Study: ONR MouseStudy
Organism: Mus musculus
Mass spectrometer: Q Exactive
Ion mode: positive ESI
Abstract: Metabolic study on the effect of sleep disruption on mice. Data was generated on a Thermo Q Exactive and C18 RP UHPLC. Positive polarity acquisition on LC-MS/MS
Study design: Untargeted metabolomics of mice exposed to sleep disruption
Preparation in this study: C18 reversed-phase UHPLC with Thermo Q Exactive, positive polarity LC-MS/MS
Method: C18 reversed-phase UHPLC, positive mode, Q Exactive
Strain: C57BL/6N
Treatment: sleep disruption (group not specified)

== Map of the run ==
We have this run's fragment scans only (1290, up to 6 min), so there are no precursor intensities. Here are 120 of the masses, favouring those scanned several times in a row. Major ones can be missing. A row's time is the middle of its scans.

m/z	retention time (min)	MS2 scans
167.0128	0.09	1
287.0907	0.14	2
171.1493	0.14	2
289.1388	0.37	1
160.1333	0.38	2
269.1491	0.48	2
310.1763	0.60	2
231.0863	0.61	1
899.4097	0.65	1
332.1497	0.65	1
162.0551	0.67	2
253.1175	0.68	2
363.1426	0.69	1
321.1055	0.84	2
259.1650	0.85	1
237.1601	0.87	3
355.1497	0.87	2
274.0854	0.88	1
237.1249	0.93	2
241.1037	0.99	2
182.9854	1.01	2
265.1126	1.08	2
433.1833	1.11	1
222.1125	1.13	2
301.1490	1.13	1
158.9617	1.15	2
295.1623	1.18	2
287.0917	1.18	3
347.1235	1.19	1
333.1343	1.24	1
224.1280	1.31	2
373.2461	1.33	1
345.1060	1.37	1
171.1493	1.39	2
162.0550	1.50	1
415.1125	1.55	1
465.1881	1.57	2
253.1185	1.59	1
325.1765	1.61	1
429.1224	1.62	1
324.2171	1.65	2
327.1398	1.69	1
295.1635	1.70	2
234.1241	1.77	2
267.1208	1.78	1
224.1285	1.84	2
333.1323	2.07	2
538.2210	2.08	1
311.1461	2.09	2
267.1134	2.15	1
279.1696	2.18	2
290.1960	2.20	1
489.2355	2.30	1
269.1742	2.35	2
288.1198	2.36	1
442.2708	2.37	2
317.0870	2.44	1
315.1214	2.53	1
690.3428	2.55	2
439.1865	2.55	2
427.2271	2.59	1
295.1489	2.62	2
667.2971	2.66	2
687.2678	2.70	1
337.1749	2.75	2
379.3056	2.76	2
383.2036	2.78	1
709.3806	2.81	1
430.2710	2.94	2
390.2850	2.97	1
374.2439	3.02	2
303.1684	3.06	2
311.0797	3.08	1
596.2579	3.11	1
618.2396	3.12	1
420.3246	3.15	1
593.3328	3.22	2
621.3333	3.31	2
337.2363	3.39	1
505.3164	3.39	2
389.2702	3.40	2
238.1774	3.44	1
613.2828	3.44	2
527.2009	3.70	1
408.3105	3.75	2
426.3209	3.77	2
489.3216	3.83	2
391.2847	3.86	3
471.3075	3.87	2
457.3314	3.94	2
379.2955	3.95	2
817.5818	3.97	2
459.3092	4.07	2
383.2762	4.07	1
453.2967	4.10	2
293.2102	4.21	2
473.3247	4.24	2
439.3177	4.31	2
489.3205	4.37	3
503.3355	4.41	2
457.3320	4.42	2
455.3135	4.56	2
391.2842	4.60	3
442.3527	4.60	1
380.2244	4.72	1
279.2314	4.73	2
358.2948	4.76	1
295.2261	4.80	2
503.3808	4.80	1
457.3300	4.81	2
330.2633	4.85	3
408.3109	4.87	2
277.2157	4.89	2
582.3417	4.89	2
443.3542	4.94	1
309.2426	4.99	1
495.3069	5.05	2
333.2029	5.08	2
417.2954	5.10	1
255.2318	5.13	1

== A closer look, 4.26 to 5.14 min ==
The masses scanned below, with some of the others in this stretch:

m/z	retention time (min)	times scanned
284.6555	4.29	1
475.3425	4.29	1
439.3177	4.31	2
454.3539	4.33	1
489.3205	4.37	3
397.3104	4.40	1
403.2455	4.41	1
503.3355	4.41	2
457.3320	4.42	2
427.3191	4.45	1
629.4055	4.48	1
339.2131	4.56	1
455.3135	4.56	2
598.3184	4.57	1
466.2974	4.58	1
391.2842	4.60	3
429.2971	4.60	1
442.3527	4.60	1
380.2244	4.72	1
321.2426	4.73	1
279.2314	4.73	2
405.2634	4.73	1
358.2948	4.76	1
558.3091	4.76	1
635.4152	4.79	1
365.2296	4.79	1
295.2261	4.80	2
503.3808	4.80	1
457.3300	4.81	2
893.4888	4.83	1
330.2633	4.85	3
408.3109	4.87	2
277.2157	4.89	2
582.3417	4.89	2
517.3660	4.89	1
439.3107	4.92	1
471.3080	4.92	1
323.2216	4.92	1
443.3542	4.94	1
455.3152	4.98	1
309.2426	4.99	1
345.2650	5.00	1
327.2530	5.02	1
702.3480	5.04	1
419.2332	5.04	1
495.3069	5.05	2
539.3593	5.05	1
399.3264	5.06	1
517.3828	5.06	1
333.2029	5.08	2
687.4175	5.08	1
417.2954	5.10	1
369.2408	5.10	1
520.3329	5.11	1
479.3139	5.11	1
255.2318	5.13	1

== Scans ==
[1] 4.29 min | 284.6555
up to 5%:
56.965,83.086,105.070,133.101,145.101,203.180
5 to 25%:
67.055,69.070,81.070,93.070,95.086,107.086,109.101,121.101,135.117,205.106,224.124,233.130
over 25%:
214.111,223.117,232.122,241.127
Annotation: Small ions: 81.070 C6H9+, 69.070 C5H9+, 67.055 C5H7+.

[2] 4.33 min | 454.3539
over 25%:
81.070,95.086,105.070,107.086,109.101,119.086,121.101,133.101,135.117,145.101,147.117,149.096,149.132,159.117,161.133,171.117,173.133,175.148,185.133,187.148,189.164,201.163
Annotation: Best ion formula, uncertain: C26H48NO5+.
Peak formulas, by exact mass: m/z 81.070 C6H9+; m/z 95.086 C7H11+; m/z 105.070 C8H9+; m/z 107.086 C8H11+; m/z 109.101 C8H13+; m/z 119.086 C9H11+; m/z 135.117 C10H15+; m/z 145.101 C11H13+; m/z 147.117 C11H15+; m/z 149.096 C10H13O+; m/z 149.132 C11H17+; m/z 159.117 C12H15+; m/z 161.133 C12H17+; m/z 171.117 C13H15+; m/z 173.133 C13H17+; m/z 175.148 C13H19+; m/z 185.133 C14H17+; m/z 187.148 C14H19+; m/z 189.164 C14H21+; m/z 201.163 C15H21+
Structure candidates for C26H44O5 [M+NH4]+, most likely first: CCC1C(O)C2C3CCC(C(C)CCC(=O)O)C3(C)CC(O)C2C2(C)CCC(O)CC12: 9%; CCOC(=O)CCC(C)C1CCC2C3C(O)C(O)C4CC(O)CCC4(C)C3CCC12C: 7%; not listed: 84%

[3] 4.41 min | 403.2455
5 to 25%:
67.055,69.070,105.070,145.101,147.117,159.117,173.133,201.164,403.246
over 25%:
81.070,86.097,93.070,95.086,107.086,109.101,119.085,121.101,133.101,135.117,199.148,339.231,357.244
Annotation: Precursor loses CH2O2 + H2O to 339.231. Small ions: 173.133 C13H17+, 159.117 C12H15+, 147.117 C11H15+, 145.101 C11H13+, 135.117 C10H15+, 119.085 C9H11+, 109.101 C8H13+, 107.086 C8H11+, 105.070 C8H9+, 95.086 C7H11+, 93.070 C7H9+, 86.097 C5H12N+, 81.070 C6H9+, 69.070 C5H9+, 67.055 C5H7+.

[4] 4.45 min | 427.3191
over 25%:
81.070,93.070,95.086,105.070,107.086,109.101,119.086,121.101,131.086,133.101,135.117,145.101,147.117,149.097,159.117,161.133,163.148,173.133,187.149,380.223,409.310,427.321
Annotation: Precursor loses H2O to 409.310. Small ions: 173.133 C13H17+, 163.148 C12H19+, 161.133 C12H17+, 159.117 C12H15+, 149.097 C10H13O+, 147.117 C11H15+, 145.101 C11H13+, 135.117 C10H15+, 131.086 C10H11+, 119.086 C9H11+, 109.101 C8H13+, 107.086 C8H11+, 105.070 C8H9+, 95.086 C7H11+, 93.070 C7H9+, 81.070 C6H9+.

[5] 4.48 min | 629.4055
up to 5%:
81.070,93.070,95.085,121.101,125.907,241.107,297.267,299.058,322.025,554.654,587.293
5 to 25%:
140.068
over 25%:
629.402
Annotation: Best ion formula, uncertain: C35H58NaO8+. Another ion of the same compound would help confirm this.

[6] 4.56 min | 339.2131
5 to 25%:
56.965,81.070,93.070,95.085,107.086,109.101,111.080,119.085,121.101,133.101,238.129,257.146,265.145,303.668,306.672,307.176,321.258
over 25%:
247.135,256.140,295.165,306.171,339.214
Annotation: Best ion formula, uncertain: C17H32NaO5+. Another ion of the same compound would help confirm this. Some main peaks are unassigned, so the spectrum may be mixed.

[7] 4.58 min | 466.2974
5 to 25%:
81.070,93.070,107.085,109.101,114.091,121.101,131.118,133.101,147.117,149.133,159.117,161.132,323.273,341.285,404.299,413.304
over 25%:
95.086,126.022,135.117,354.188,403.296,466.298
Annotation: Small ions: 161.132 C12H17+, 159.117 C12H15+, 149.133 C11H17+, 147.117 C11H15+, 135.117 C10H15+, 109.101 C8H13+, 107.085 C8H11+, 95.086 C7H11+, 93.070 C7H9+, 81.070 C6H9+.

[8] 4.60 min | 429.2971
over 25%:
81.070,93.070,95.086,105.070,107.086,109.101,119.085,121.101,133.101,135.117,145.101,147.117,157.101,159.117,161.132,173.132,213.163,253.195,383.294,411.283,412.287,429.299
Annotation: Ion formula C27H41O4+; adduct and structure open. This scan alone may not settle the call.
Peak formulas, by exact mass: m/z 81.070 C6H9+; m/z 93.070 C7H9+; m/z 95.086 C7H11+; m/z 105.070 C8H9+; m/z 107.086 C8H11+; m/z 109.101 C8H13+; m/z 119.085 C9H11+; m/z 135.117 C10H15+; m/z 145.101 C11H13+; m/z 147.117 C11H15+; m/z 157.101 C12H13+; m/z 159.117 C12H15+; m/z 161.132 C12H17+; m/z 173.132 C13H17+; m/z 213.163 C16H21+; m/z 253.195 C19H25+ (loss of C8H16O4); m/z 383.294 C26H39O2+ (loss of CH2O2); m/z 429.299 C27H41O4+ precursor

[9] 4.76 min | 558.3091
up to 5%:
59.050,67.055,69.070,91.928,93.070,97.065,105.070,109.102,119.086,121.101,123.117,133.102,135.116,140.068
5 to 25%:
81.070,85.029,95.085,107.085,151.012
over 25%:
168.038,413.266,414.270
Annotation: Small ions: 107.085 C8H11+, 95.085 C7H11+, 85.029 C4H5O2+, 81.070 C6H9+.

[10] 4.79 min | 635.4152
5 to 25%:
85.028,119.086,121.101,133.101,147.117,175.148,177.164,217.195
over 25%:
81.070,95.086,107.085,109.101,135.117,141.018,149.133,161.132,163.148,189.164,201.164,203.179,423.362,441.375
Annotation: Likely formula C36H58O9 ([M+H]+, ion C36H59O9+).
Peak formulas, by exact mass: m/z 81.070 C6H9+; m/z 85.028 C4H5O2+; m/z 95.086 C7H11+; m/z 107.085 C8H11+; m/z 109.101 C8H13+; m/z 119.086 C9H11+; m/z 135.117 C10H15+; m/z 141.018 C6H5O4+; m/z 147.117 C11H15+; m/z 149.133 C11H17+; m/z 161.132 C12H17+; m/z 163.148 C12H19+; m/z 175.148 C13H19+; m/z 177.164 C13H21+; m/z 189.164 C14H21+; m/z 201.164 C15H21+; m/z 203.179 C15H23+; m/z 217.195 C16H25+; m/z 423.362 C30H47O+; m/z 441.375 C30H49O2+ (loss of C6H10O7)
Structure candidates for C36H58O9 [M+H]+, most likely first: soyasapogenol B 3-O-beta-glucuronide, CC1(C)CC(O)C2(C)CCC3(C)C(=CCC4C5(C)CCC(OC6OC(C(=O)O)C(O)C(O)C6O)C(C)(CO)C5CCC43C)C2C1: 17%; not listed: 83%

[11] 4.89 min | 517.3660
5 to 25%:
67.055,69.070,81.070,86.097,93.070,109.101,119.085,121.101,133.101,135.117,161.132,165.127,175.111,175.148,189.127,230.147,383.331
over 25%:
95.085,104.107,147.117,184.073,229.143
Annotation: Ranked ion formulas (unconfirmed): C27H53N2O5S+ 0.34. Small ions: 161.132 C12H17+, 147.117 C11H15+, 135.117 C10H15+, 119.085 C9H11+, 109.101 C8H13+, 104.107 C5H14NO+, 95.085 C7H11+, 93.070 C7H9+, 86.097 C5H12N+, 81.070 C6H9+, 69.070 C5H9+, 67.055 C5H7+.

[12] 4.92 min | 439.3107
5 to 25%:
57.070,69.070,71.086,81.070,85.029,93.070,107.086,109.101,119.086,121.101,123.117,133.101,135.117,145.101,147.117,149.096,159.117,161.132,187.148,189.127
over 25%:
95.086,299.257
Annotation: Small ions: 161.132 C12H17+, 159.117 C12H15+, 147.117 C11H15+, 145.101 C11H13+, 135.117 C10H15+, 123.117 C9H15+, 119.086 C9H11+, 109.101 C8H13+, 107.086 C8H11+, 95.086 C7H11+, 93.070 C7H9+, 85.029 C4H5O2+, 81.070 C6H9+, 71.086 C5H11+, 69.070 C5H9+, 57.070 C4H9+.

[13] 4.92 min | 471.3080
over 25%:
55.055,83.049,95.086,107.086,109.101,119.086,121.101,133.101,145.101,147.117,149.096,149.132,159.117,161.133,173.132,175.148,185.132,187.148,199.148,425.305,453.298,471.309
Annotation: Likely formula C29H42O5 ([M+H]+, ion C29H43O5+). This scan alone may not settle the call.
Peak formulas, by exact mass: m/z 55.055 C4H7+; m/z 83.049 C5H7O+; m/z 95.086 C7H11+; m/z 107.086 C8H11+; m/z 109.101 C8H13+; m/z 119.086 C9H11+; m/z 145.101 C11H13+; m/z 147.117 C11H15+; m/z 149.096 C10H13O+; m/z 149.132 C11H17+; m/z 159.117 C12H15+; m/z 161.133 C12H17+; m/z 173.132 C13H17+; m/z 175.148 C13H19+; m/z 185.132 C14H17+; m/z 187.148 C14H19+; m/z 199.148 C15H19+; m/z 425.305 C28H41O3+ (loss of CH2O2); m/z 453.298 C29H41O4+ (loss of H2O); m/z 471.309 C29H43O5+ precursor
Structure candidates for C29H42O5 [M+H]+, most likely first: CC(=O)C1CCC2(C(=O)O)CCC3(C)C(CCC4C5(C)C=C(O)C(=O)C(C)(C)C5CCC43C)C12: 19%; not listed: 81%

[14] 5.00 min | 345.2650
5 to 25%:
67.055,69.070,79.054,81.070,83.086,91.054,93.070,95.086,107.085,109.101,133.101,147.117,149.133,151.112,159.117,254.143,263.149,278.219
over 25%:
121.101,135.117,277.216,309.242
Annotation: Tentatively the lipid FA 18:1;O3 methyl ester (C19H36O5, [M+H]+).
Peak formulas, by exact mass: m/z 67.055 C5H7+; m/z 69.070 C5H9+; m/z 79.054 C6H7+; m/z 81.070 C6H9+; m/z 83.086 C6H11+; m/z 91.054 C7H7+; m/z 93.070 C7H9+; m/z 95.086 C7H11+; m/z 107.085 C8H11+; m/z 109.101 C8H13+; m/z 135.117 C10H15+; m/z 147.117 C11H15+; m/z 149.133 C11H17+; m/z 151.112 C10H15O+; m/z 159.117 C12H15+; m/z 277.216 C18H29O2+; m/z 309.242 C19H33O3+ (loss of 2 H2O)

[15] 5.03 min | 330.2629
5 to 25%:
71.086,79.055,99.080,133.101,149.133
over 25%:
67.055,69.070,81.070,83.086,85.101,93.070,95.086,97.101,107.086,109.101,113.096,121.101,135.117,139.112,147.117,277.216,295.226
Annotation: [M+NH4]+ of C18H32O4; a weak lead is CCCCCC1OC1CC1OC1CCCCCCCC(=O)O or something close to it.
Peak formulas, by exact mass: m/z 67.055 C5H7+; m/z 69.070 C5H9+; m/z 71.086 C5H11+; m/z 79.055 C6H7+; m/z 81.070 C6H9+; m/z 83.086 C6H11+; m/z 85.101 C6H13+; m/z 93.070 C7H9+; m/z 95.086 C7H11+; m/z 97.101 C7H13+; m/z 99.080 C6H11O+; m/z 107.086 C8H11+; m/z 109.101 C8H13+; m/z 113.096 C7H13O+; m/z 135.117 C10H15+; m/z 139.112 C9H15O+ (loss of C9H21NO3); m/z 147.117 C11H15+; m/z 149.133 C11H17+; m/z 277.216 C18H29O2+ (loss of 2 H2O + NH3); m/z 295.226 C18H31O3+ (loss of H2O + NH3)
Structure candidates for C18H32O4 [M+NH4]+, most likely first: CCCCCC1OC1CC1OC1CCCCCCCC(=O)O: 41%; not listed: 59%

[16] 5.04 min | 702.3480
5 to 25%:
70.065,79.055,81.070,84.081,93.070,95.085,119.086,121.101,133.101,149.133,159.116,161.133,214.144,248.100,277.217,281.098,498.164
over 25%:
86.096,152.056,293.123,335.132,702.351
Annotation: Ranked ion formulas (unconfirmed): C37H52NO12+ 0.24. Small ions: 161.133 C12H17+, 159.116 C12H15+, 149.133 C11H17+, 119.086 C9H11+, 95.085 C7H11+, 93.070 C7H9+, 86.096 C5H12N+, 84.081 C5H10N+, 81.070 C6H9+, 79.055 C6H7+, 70.065 C4H8N+.

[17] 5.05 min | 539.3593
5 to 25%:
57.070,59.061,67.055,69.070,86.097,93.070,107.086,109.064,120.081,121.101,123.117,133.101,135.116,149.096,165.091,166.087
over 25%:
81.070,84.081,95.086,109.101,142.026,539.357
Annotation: Small ions: 135.116 C10H15+, 123.117 C9H15+, 120.081 C8H10N+, 109.101 C8H13+, 107.086 C8H11+, 95.086 C7H11+, 93.070 C7H9+, 86.097 C5H12N+, 84.081 C5H10N+, 81.070 C6H9+, 69.070 C5H9+, 67.055 C5H7+, 59.061 C2H7N2+, 57.070 C4H9+.

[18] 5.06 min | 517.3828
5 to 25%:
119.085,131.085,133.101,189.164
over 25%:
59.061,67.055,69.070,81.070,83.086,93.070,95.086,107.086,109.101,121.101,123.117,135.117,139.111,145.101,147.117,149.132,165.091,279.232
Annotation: Ranked ion formulas (unconfirmed): C27H53N2O7+ 0.09. Small ions: 149.132 C11H17+, 147.117 C11H15+, 145.101 C11H13+, 135.117 C10H15+, 131.085 C10H11+, 123.117 C9H15+, 119.085 C9H11+, 109.101 C8H13+, 107.086 C8H11+, 95.086 C7H11+, 93.070 C7H9+, 83.086 C6H11+, 81.070 C6H9+, 69.070 C5H9+, 67.055 C5H7+, 59.061 C2H7N2+.

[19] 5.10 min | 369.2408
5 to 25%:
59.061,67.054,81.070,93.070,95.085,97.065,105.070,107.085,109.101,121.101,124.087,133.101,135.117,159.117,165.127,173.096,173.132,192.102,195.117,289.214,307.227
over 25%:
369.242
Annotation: Small ions: 173.132 C13H17+, 159.117 C12H15+, 135.117 C10H15+, 109.101 C8H13+, 107.085 C8H11+, 105.070 C8H9+, 95.085 C7H11+, 93.070 C7H9+, 81.070 C6H9+, 67.054 C5H7+, 59.061 C2H7N2+.

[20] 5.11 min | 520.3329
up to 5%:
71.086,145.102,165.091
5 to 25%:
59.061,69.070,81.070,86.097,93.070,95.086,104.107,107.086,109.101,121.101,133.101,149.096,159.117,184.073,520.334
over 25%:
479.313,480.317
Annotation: Small ions: 159.117 C12H15+, 149.096 C10H13O+, 109.101 C8H13+, 107.086 C8H11+, 104.107 C5H14NO+, 95.086 C7H11+, 93.070 C7H9+, 86.097 C5H12N+, 81.070 C6H9+, 69.070 C5H9+, 59.061 C2H7N2+.

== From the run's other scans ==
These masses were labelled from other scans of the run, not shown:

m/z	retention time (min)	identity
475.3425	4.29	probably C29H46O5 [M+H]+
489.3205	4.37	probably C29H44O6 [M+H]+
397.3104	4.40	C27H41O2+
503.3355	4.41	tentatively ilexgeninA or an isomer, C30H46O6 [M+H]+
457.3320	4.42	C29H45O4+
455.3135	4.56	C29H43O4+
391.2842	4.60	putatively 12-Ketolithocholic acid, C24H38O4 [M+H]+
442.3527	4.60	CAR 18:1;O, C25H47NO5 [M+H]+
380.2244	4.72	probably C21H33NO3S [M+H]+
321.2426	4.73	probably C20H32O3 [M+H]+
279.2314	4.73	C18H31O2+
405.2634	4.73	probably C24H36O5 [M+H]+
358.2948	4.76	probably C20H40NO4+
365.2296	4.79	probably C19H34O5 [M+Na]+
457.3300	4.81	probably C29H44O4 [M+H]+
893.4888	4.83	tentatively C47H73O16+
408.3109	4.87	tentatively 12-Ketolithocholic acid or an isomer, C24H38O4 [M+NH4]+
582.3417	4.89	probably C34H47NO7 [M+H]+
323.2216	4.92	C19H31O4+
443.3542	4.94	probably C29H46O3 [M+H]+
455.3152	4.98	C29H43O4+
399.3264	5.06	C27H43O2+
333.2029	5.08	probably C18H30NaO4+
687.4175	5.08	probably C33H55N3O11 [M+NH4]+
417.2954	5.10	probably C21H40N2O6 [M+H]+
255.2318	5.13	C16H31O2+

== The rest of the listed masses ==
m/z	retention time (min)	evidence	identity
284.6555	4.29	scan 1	unlabelled
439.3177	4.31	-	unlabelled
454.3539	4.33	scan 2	tentatively C26H48NO5+
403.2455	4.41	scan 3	unlabelled
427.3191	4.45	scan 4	unlabelled
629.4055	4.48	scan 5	tentatively C35H58NaO8+
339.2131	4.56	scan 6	tentatively C17H32NaO5+ (the spectrum may be mixed)
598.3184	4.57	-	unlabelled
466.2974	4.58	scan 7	unlabelled
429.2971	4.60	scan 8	probably C27H41O4+
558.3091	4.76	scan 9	unlabelled
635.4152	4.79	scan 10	probably C36H58O9 [M+H]+
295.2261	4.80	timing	probably [M+H-H2O]+ of the molecule that gives 330.2633 (tentatively CCCCCC1OC1CC1OC1CCCCCCCC(=O)O or an isomer)
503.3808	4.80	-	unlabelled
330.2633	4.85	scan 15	tentatively CCCCCC1OC1CC1OC1CCCCCCCC(=O)O or an isomer, C18H32O4 [M+NH4]+
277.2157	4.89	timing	probably [M+H-2H2O]+ of the molecule that gives 330.2633 (tentatively CCCCCC1OC1CC1OC1CCCCCCCC(=O)O or an isomer)
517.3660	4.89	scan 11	unlabelled
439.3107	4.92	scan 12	unlabelled
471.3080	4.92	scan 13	probably C29H42O5 [M+H]+
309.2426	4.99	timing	probably [M+H-2H2O]+ of the molecule that gives 345.2650 (tentatively FA 18:1;O3 methyl ester)
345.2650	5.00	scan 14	tentatively FA 18:1;O3 methyl ester, C19H36O5 [M+H]+
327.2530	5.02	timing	probably [M+H-H2O]+ of the molecule that gives 345.2650 (tentatively FA 18:1;O3 methyl ester)
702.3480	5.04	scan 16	unlabelled
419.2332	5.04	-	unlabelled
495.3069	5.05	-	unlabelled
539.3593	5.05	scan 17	unlabelled
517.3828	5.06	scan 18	unlabelled
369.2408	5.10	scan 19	unlabelled
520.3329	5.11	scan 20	unlabelled
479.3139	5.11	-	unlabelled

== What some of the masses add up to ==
- At 4.85 min, 3 masses probably come from one molecule, tentatively CCCCCC1OC1CC1OC1CCCCCCCC(=O)O or an isomer (C18H32O4): 330.2633 [M+NH4]+, 295.2261 [M+H-H2O]+ and 277.2157 [M+H-2H2O]+.
- At 5.00 min, 3 masses probably come from one molecule, tentatively FA 18:1;O3 methyl ester (C19H36O5): 345.2650 [M+H]+, 327.2530 [M+H-H2O]+ and 309.2426 [M+H-2H2O]+.